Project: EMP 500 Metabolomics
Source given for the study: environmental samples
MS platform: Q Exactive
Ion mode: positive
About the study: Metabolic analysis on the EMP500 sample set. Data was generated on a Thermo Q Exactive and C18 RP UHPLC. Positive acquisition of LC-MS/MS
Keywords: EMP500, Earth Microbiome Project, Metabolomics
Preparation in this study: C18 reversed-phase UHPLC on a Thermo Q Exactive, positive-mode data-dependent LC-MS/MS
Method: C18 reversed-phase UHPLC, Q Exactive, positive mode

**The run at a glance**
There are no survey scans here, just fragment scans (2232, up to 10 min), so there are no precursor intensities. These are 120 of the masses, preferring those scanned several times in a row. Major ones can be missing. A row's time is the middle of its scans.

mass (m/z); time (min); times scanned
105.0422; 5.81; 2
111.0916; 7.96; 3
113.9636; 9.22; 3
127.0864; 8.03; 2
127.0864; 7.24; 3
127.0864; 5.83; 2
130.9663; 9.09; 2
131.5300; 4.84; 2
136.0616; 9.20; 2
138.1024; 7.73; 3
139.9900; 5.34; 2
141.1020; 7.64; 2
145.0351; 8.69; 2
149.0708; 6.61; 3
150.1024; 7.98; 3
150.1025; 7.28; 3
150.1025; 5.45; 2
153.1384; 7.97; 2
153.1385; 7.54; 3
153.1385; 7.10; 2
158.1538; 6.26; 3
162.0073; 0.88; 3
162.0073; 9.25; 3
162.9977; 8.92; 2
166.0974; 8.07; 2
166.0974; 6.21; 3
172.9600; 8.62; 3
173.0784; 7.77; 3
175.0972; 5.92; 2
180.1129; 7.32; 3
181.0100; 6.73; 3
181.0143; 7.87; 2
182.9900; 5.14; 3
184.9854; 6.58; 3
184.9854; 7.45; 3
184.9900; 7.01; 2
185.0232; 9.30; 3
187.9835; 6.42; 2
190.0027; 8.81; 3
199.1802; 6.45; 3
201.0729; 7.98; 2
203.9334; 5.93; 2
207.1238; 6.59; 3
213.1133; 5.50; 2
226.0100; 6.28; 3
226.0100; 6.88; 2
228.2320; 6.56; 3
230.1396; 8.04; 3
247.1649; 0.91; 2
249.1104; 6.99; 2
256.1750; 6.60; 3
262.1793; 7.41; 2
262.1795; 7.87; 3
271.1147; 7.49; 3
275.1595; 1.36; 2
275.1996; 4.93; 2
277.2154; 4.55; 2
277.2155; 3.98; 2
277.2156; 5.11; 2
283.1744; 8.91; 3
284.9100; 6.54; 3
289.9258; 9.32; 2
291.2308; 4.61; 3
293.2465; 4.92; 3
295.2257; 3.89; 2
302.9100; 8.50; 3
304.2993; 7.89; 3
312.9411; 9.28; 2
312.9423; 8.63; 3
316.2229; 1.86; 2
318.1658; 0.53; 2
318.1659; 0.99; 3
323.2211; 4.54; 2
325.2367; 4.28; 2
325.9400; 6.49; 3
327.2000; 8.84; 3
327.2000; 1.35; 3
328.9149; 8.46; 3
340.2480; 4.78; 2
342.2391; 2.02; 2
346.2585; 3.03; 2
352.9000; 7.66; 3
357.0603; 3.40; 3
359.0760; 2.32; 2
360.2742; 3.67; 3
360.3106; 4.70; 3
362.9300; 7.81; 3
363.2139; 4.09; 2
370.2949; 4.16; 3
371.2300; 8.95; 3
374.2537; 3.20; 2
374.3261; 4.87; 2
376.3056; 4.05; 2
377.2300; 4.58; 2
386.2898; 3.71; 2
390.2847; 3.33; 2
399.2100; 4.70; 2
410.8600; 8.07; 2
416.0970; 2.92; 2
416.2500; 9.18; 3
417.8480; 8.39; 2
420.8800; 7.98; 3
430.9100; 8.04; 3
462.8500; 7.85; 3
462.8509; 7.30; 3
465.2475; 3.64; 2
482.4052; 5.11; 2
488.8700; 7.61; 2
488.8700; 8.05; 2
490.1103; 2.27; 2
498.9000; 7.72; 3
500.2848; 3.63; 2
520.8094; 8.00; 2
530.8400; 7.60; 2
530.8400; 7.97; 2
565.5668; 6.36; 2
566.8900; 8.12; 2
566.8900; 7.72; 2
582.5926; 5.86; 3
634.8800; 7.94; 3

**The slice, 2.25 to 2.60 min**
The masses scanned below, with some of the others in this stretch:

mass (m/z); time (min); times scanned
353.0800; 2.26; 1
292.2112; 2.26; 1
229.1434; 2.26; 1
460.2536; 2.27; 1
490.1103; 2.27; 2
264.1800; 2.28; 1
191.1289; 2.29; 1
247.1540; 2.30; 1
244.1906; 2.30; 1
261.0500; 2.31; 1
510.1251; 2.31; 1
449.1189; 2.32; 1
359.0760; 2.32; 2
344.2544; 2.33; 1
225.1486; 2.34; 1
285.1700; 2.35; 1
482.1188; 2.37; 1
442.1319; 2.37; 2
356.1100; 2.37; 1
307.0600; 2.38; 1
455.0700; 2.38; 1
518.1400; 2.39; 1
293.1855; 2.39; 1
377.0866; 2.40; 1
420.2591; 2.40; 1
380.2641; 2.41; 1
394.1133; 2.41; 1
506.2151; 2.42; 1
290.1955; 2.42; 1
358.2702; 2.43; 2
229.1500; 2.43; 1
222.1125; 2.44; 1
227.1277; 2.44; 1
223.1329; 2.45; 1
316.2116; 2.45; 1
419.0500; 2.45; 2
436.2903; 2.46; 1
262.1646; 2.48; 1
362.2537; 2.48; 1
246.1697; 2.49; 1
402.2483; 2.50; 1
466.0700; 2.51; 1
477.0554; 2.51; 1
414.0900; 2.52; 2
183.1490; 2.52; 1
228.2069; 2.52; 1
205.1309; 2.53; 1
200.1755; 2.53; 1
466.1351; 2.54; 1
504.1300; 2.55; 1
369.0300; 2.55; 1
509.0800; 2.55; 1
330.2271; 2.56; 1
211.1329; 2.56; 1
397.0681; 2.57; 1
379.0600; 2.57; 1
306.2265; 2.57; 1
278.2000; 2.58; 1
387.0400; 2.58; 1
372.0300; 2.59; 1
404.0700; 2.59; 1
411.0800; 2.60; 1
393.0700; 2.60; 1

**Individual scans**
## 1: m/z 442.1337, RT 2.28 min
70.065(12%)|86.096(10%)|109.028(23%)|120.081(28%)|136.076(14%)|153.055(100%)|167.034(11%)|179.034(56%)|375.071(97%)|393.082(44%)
Low-mass fragments fit 120.081 C8H10N+, 86.096 C5H12N+, 70.065 C4H8N+. Often a marker: 120.081 (phenylalanine immonium); isomers are possible.

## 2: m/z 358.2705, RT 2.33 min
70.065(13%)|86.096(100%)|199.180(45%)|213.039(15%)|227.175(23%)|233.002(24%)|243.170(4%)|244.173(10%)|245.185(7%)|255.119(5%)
Likely formula C18H35N3O4 ([M+H]+, ion C18H36N3O4+). Confidence 0.94.
Candidates for C18H35N3O4 [M+H]+, with the chance of each: Leu-leu-leu, CC(C)CC(N)C(=O)NC(CC(C)C)C(=O)NC(CC(C)C)C(=O)O (0.15); Ile-Ile-Ile, CCC(C)C(N)C(=O)NC(C(=O)NC(C(=O)O)C(C)CC)C(C)CC (0.04); none of these (0.81)
Peak assignments: 245.185: C12H25N2O3+ loss of C6H11NO; 243.170: C12H23N2O3+ loss of C6H13NO; 227.175: C12H23N2O2+ loss of C6H13NO2; 199.180: C11H23N2O+ loss of C7H13NO3; 86.096: C5H12N+; 70.065: C4H8N+

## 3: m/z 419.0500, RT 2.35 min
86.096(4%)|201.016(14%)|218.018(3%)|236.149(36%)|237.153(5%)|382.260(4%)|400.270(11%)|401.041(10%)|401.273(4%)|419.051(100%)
Mass differences fit H2O to 401.041. Low-mass fragments fit 86.096 C5H12N+.

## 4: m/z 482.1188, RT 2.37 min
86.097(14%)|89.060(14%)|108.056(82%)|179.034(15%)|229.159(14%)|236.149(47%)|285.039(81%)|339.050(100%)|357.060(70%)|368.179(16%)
Low-mass fragments fit 89.060 C4H9O2+, 86.097 C5H12N+.

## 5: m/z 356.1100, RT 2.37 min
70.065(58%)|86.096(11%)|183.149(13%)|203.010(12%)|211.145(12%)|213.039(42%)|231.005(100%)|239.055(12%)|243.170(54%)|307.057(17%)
Low-mass fragments fit 86.096 C5H12N+, 70.065 C4H8N+. Often a marker: 70.065 (proline immonium); isomers are possible.

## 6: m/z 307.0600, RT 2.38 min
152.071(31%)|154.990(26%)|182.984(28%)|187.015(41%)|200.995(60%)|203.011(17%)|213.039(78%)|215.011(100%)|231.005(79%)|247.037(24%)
No annotation.

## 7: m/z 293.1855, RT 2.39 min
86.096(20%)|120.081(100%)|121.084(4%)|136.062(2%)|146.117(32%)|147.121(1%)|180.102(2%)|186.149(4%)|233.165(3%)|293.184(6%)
Likely formula C16H24N2O3 ([M+H]+, ion C16H25N2O3+). Confidence 0.99.
Candidates for C16H24N2O3 [M+H]+, with the chance of each: COC(=O)C(CC(C)C)NC(=O)C(N)Cc1ccccc1 (0.46); COC(=O)C(Cc1ccccc1)NC(=O)C(N)CC(C)C (0.07); CCC(C)C(NC(=O)C(N)Cc1ccccc1)C(=O)OC (in silico) (0.03); none of these (0.44)
Peak assignments: 293.184: C16H25N2O3+ precursor; 186.149: C10H20NO2+ loss of C6H5NO; 146.117: C7H16NO2+ loss of C9H9NO; 120.081: C8H10N+ loss of C8H15NO3; 86.096: C5H12N+

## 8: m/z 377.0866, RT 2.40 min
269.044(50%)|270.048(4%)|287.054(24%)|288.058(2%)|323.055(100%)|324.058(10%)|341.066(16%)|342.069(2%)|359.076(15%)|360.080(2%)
Tentatively Conprotocetraric acid, Cc1cc(O)c(CO)c2c1C(=O)Oc1c(CO)c(O)c(C(=O)O)c(C)c1O2 (C18H16O9, [M+H]+). Confidence 0.69.
Candidates for C18H16O9 [M+H]+, with the chance of each: Conprotocetraric acid, Cc1cc(O)c(CO)c2c1C(=O)Oc1c(CO)c(O)c(C(=O)O)c(C)c1O2 (0.69); none of these (0.31)
Peak assignments: 359.076: C18H15O8+ loss of H2O; 341.066: C18H13O7+ loss of 2 H2O; 323.055: C18H11O6+ loss of 3 H2O; 287.054: C15H11O6+ loss of C3H6O3; 269.044: C15H9O5+ loss of C3H8O4

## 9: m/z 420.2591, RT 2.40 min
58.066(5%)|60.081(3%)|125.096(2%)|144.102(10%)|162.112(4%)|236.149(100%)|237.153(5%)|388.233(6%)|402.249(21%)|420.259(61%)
Ion formula probably C20H38NO8+. Confidence 0.58.
Peak assignments: 420.259: C20H38NO8+ precursor; 402.249: C20H36NO7+ loss of H2O; 388.233: C19H34NO7+ loss of CH4O; 236.149: C10H22NO5+ loss of C10H16O3; 144.102: C7H14NO2+; 58.066: C3H8N+

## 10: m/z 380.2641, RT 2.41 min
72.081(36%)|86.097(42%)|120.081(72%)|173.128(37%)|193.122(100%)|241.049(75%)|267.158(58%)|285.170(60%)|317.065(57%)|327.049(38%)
Ion formula C18H38NO7+; adduct and structure open. This scan alone may not settle the call. Confidence 0.92.
Peak assignments: 285.170: C15H25O5+; 267.158: C15H23O4+; 193.122: C12H17O2+

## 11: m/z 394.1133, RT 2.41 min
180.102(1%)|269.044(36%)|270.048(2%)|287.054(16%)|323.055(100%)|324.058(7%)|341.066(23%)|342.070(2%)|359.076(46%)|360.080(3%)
Comes out with scan 8, and the two masses fit one molecule, C18H16O9, as [M+H]+ there and [M+NH4]+ here. Tentatively Conprotocetraric acid, Cc1cc(O)c(CO)c2c1C(=O)Oc1c(CO)c(O)c(C(=O)O)c(C)c1O2 (C18H16O9, [M+NH4]+). Confidence 0.52.
Candidates for C18H16O9 [M+NH4]+, with the chance of each: Conprotocetraric acid, Cc1cc(O)c(CO)c2c1C(=O)Oc1c(CO)c(O)c(C(=O)O)c(C)c1O2 (0.52); none of these (0.48)
Peak assignments: 359.076: C18H15O8+ loss of H2O + NH3; 341.066: C18H13O7+ loss of 2 H2O + NH3; 323.055: C18H11O6+; 287.054: C15H11O6+ loss of C3H9NO3; 269.044: C15H9O5+

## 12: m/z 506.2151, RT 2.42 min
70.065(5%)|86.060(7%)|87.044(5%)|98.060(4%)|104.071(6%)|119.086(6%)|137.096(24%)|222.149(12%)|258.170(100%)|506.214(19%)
Low-mass fragments fit 119.086 C9H11+, 104.071 C4H10NO2+, 86.060 C4H8NO+.

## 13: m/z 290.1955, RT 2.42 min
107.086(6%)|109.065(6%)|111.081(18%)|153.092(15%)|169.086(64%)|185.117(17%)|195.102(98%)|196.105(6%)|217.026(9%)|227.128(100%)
Likely formula C14H24O5 ([M+NH4]+, ion C14H28NO5+). Confidence 0.97.
Peak assignments: 227.128: C12H19O4+; 195.102: C11H15O3+; 185.117: C10H17O3+ loss of C4H11NO2; 153.092: C9H13O2+; 111.081: C7H11O+ loss of C7H17NO4; 109.065: C7H9O+; 107.086: C8H11+

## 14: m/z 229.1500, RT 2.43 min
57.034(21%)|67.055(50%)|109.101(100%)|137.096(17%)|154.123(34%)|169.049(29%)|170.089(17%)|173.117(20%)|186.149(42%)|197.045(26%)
Not annotated.

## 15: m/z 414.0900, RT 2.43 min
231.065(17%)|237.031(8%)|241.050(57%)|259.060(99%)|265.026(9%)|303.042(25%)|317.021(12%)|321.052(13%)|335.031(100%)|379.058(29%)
Unassigned.

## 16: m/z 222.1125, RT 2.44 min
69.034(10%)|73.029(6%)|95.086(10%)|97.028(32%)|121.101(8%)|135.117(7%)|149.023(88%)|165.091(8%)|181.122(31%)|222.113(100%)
Ion formula C12H16NO3+; adduct and structure open. Confidence 0.92.
Peak assignments: 222.113: C12H16NO3+ precursor; 165.091: C10H13O2+ loss of C2H3NO; 149.023: C8H5O3+ loss of C4H11N; 135.117: C10H15+ loss of C2HNO3; 121.101: C9H13+ loss of C3H3NO3; 97.028: C5H5O2+ loss of C7H11NO; 95.086: C7H11+ loss of C5H5NO3; 73.029: C3H5O2+ loss of C9H11NO; 69.034: C4H5O+ loss of C8H11NO2

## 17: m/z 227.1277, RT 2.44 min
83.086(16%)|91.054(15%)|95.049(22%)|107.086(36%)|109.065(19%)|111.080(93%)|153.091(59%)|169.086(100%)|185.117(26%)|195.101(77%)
Likely formula C12H18O4 ([M+H]+, ion C12H19O4+). Confidence 0.96.
Peak assignments: 195.101: C11H15O3+ loss of CH4O; 185.117: C10H17O3+ loss of C2H2O; 169.086: C9H13O3+ loss of C3H6O; 153.091: C9H13O2+ loss of C3H6O2; 111.080: C7H11O+ loss of C5H8O3; 109.065: C7H9O+ loss of C5H10O3; 107.086: C8H11+ loss of C4H8O4; 95.049: C6H7O+ loss of C6H12O3; 91.054: C7H7+ loss of C5H12O4; 83.086: C6H11+ loss of C6H8O4

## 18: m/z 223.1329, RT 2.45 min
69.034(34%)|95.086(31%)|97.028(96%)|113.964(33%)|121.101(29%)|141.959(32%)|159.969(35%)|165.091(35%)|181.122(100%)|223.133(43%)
Ion formula C13H19O3+; adduct and structure open. Confidence 0.99.
Peak assignments: 223.133: C13H19O3+ precursor; 181.122: C11H17O2+ loss of C2H2O; 165.091: C10H13O2+ loss of C3H6O; 121.101: C9H13+ loss of C4H6O3; 97.028: C5H5O2+ loss of C8H14O; 95.086: C7H11+ loss of C6H8O3; 69.034: C4H5O+ loss of C9H14O2

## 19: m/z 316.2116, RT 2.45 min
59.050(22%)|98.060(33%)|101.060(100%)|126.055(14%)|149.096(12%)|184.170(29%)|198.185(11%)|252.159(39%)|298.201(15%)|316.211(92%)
Likely formula C16H29NO5 ([M+H]+, ion C16H30NO5+). Confidence 0.89.
Peak assignments: 316.211: C16H30NO5+ precursor; 298.201: C16H28NO4+ loss of H2O; 252.159: C14H22NO3+; 198.185: C12H24NO+ loss of C4H6O4; 184.170: C11H22NO+ loss of C5H8O4; 149.096: C10H13O+; 126.055: C6H8NO2+ loss of C10H22O3; 101.060: C5H9O2+; 98.060: C5H8NO+; 59.050: C3H7O+

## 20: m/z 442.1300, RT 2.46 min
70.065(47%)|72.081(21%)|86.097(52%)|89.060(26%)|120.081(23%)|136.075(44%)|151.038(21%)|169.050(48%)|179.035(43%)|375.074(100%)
Low-mass fragments fit 120.081 C8H10N+, 89.060 C4H9O2+, 86.097 C5H12N+, 72.081 C4H10N+, 70.065 C4H8N+. Often a marker: 120.081 (phenylalanine immonium), 89.060 (polyethylene glycol unit), 86.097 (leucine or isoleucine immonium); isomers are possible.

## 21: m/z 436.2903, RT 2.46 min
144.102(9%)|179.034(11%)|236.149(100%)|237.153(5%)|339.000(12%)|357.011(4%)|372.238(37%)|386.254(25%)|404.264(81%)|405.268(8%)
Mass differences fit CH4O to 404.264. Candidate ion formulas, none certain: C21H42NO8+ 0.44.

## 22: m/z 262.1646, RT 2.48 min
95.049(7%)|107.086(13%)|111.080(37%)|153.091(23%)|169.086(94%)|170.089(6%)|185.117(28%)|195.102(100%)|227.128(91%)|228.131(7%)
Likely formula C12H20O5 ([M+NH4]+, ion C12H24NO5+). Confidence 0.99.
Peak assignments: 227.128: C12H19O4+ loss of H2O + NH3; 195.102: C11H15O3+; 185.117: C10H17O3+ loss of C2H7NO2; 169.086: C9H13O3+; 153.091: C9H13O2+; 111.080: C7H11O+ loss of C5H13NO4; 107.086: C8H11+; 95.049: C6H7O+

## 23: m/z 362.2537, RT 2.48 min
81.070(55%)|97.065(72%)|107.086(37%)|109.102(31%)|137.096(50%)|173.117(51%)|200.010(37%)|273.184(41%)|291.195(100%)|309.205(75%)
Ion formula C18H36NO6+; adduct and structure open. Confidence 1.00.
Peak assignments: 309.205: C18H29O4+ loss of 2 H2O + NH3; 291.195: C18H27O3+; 273.184: C18H25O2+; 173.117: C9H17O3+ loss of C9H19NO3; 137.096: C9H13O+; 109.102: C8H13+; 107.086: C8H11+; 97.065: C6H9O+; 81.070: C6H9+

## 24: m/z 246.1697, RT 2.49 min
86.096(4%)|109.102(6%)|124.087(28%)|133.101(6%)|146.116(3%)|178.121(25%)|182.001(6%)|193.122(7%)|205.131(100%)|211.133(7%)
Ion formula C12H24NO4+; adduct and structure open. Confidence 0.94.
Peak assignments: 211.133: C12H19O3+ loss of H2O + NH3; 193.122: C12H17O2+ loss of 2 H2O + NH3; 133.101: C10H13+; 109.102: C8H13+ loss of C4H11NO4

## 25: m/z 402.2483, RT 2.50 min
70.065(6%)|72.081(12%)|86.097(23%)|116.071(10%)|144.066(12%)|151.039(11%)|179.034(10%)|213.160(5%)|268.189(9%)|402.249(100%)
Candidate ion formulas, none certain: C20H36NO7+ 0.65. Assuming C20H36NO7+: assigned product ions: 268.189 C15H26NO3+, 179.034 C9H7O4+, 151.039 C8H7O3+.

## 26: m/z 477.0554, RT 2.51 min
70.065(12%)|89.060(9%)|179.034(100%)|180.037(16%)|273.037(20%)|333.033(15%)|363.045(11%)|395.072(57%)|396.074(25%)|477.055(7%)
Low-mass fragments fit 89.060 C4H9O2+, 70.065 C4H8N+.

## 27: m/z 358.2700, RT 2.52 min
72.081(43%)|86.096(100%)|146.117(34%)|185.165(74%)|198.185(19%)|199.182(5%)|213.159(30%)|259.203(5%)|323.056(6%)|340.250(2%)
Likely formula C18H35N3O4 ([M+H]+, ion C18H36N3O4+). Confidence 0.98. Likely class: Polypeptides.
Peak assignments: 259.203: C13H27N2O3+ loss of C5H9NO; 213.159: C11H21N2O2+ loss of C7H15NO2; 198.185: C12H24NO+ loss of C6H12N2O3; 185.165: C10H21N2O+ loss of C8H15NO3; 146.117: C7H16NO2+; 86.096: C5H12N+; 72.081: C4H10N+

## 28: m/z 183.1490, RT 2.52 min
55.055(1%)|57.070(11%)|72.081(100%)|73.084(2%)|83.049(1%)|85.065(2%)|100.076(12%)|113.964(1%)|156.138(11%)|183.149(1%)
Ion formula C10H19N2O+; adduct and structure open. Confidence 1.00.
Peak assignments: 183.149: C10H19N2O+ precursor; 156.138: C9H18NO+ loss of HCN; 100.076: C5H10NO+ loss of C5H9N; 72.081: C4H10N+ loss of C6H9NO; 57.070: C4H9+ loss of C6H10N2O

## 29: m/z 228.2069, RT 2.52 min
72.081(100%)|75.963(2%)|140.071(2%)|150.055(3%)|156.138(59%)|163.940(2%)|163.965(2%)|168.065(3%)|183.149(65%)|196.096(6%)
Ion formula C12H26N3O+; adduct and structure open. Confidence 0.92.
Peak assignments: 183.149: C10H19N2O+ loss of C2H7N; 156.138: C9H18NO+ loss of C3H8N2; 72.081: C4H10N+ loss of C8H16N2O

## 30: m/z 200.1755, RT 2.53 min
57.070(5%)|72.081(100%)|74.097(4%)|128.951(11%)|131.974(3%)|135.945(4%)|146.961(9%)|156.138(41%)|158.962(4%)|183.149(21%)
Likely formula C10H18N2O ([M+NH4]+, ion C10H22N3O+). Confidence 0.74.
Peak assignments: 183.149: C10H19N2O+ loss of NH3; 156.138: C9H18NO+ loss of CH4N2; 72.081: C4H10N+ loss of C6H12N2O; 57.070: C4H9+ loss of C6H13N3O

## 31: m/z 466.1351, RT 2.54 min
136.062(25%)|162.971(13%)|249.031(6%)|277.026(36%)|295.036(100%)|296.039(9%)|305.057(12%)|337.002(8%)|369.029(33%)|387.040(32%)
No annotation.

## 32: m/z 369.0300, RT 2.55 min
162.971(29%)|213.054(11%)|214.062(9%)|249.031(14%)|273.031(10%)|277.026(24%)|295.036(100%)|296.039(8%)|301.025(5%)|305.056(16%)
Ion formula probably C17H15Cl2O5+. Confidence 0.51.
Peak assignments: 305.056: C16H14ClO4+ loss of CHClO; 301.025: C16H10ClO4+; 295.036: C14H12ClO5+ loss of C3H3Cl; 277.026: C14H10ClO4+ loss of C3H5ClO; 273.031: C15H10ClO3+ loss of C2H5ClO2; 249.031: C13H10ClO3+ loss of C4H5ClO2; 213.054: C13H9O3+ loss of C4H6Cl2O2; 162.971: C6H5Cl2O+

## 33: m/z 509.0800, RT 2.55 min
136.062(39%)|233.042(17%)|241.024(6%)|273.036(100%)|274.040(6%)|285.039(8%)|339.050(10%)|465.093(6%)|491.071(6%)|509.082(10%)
Candidate ion formulas, none certain: C14H24N4NaO11P2+ 0.27.

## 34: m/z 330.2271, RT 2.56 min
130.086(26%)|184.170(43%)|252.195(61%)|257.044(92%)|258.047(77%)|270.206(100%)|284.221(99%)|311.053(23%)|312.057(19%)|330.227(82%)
Likely formula C17H31NO5 ([M+H]+, ion C17H32NO5+). Confidence 0.91.
Peak assignments: 330.227: C17H32NO5+ precursor; 284.221: C16H30NO3+ loss of CH2O2; 270.206: C15H28NO3+ loss of C2H4O2; 252.195: C15H26NO2+ loss of C2H6O3; 184.170: C11H22NO+ loss of C6H10O4; 130.086: C6H12NO2+

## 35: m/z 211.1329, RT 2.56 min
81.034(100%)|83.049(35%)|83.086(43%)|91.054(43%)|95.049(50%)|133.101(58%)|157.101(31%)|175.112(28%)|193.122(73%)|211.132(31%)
Ion formula C12H19O3+; adduct and structure open. Confidence 1.00.
Peak assignments: 211.132: C12H19O3+ precursor; 193.122: C12H17O2+ loss of H2O; 175.112: C12H15O+ loss of 2 H2O; 157.101: C12H13+ loss of 3 H2O; 133.101: C10H13+ loss of C2H6O3; 95.049: C6H7O+ loss of C6H12O2; 91.054: C7H7+ loss of C5H12O3; 83.086: C6H11+ loss of C6H8O3; 83.049: C5H7O+ loss of C7H12O2; 81.034: C5H5O+ loss of C7H14O2

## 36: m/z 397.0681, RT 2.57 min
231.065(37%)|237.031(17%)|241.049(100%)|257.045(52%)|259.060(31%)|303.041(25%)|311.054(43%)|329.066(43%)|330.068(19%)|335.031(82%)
Candidate ion formulas, none certain: C18H18ClO8+ 0.33.

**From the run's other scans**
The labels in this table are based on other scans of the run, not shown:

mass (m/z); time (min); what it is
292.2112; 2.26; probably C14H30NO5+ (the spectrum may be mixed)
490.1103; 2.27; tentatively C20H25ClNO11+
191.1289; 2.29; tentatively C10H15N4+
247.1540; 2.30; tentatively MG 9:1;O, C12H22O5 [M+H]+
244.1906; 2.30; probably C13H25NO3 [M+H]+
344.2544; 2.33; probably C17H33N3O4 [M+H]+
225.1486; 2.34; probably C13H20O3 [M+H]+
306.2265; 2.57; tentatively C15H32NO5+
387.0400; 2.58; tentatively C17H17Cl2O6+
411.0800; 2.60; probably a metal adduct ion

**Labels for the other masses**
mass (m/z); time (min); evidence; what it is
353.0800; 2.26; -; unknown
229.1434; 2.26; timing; probably [M+H-H2O]+ of the molecule that gives 247.1540 (tentatively MG 9:1;O)
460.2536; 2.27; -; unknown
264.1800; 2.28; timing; probably [M+NH4]+ of the molecule that gives 247.1540 (tentatively MG 9:1;O)
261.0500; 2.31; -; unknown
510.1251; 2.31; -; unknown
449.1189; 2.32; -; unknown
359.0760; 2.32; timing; probably [M+H-H2O]+ of the molecule that gives 377.0866 (tentatively Conprotocetraric acid)
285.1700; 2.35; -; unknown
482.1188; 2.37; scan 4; unknown
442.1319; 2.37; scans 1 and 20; unknown
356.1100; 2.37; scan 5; unknown
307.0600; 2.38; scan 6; unknown
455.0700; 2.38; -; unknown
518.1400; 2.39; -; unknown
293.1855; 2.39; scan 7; probably C16H24N2O3 [M+H]+
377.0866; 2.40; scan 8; tentatively Conprotocetraric acid, C18H16O9 [M+H]+
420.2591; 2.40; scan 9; tentatively C20H38NO8+
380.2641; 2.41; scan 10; probably C18H38NO7+
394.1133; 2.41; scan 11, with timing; probably [M+NH4]+ of the molecule that gives 377.0866 (tentatively Conprotocetraric acid)
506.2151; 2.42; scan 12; unknown
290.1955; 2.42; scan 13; probably C14H24O5 [M+NH4]+
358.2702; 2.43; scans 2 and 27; probably C18H35N3O4 [M+H]+
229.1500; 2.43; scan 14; unknown
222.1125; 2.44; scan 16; C12H16NO3+
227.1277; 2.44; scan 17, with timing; probably [M+H-H2O]+ of the molecule that gives 262.1646 (C12H20O5)
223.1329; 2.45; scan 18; C13H19O3+
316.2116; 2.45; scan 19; probably C16H29NO5 [M+H]+
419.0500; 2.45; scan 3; unknown
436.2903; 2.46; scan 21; unknown
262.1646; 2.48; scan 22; probably C12H20O5 [M+NH4]+
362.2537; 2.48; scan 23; C18H36NO6+
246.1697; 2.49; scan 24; C12H24NO4+
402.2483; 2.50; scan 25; unknown
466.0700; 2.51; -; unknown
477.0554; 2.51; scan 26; unknown
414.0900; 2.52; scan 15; unknown
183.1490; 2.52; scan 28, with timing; probably [M+H]+ of the molecule that gives 200.1755 (C10H18N2O)
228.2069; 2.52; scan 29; C12H26N3O+
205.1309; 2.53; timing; probably [M+Na]+ of the molecule that gives 200.1755 (C10H18N2O)
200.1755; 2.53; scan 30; probably C10H18N2O [M+NH4]+
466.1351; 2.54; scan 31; unknown
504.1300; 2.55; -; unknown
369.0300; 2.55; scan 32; tentatively C17H15Cl2O5+
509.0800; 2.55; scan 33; unknown
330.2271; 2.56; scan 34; probably C17H31NO5 [M+H]+
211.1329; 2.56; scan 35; C12H19O3+
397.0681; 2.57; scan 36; unknown
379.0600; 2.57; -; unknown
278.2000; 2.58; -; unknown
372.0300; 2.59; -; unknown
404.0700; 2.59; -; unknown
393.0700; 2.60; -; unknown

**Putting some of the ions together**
- At 2.30 min, 3 masses probably come from one molecule, tentatively MG 9:1;O (C12H22O5): 247.1540 [M+H]+, 264.1800 [M+NH4]+ and 229.1434 [M+H-H2O]+.
- At 2.40 min, 3 masses probably come from one molecule, tentatively Conprotocetraric acid (C18H16O9): 377.0866 [M+H]+, 394.1133 [M+NH4]+ and 359.0760 [M+H-H2O]+.
- At 2.48 min, 2 masses probably come from one molecule, C12H20O5: 262.1646 [M+NH4]+ and 227.1277 [M+H-H2O]+.
- At 2.53 min, 3 masses probably come from one molecule, C10H18N2O: 200.1755 [M+NH4]+, 183.1490 [M+H]+ and 205.1309 [M+Na]+.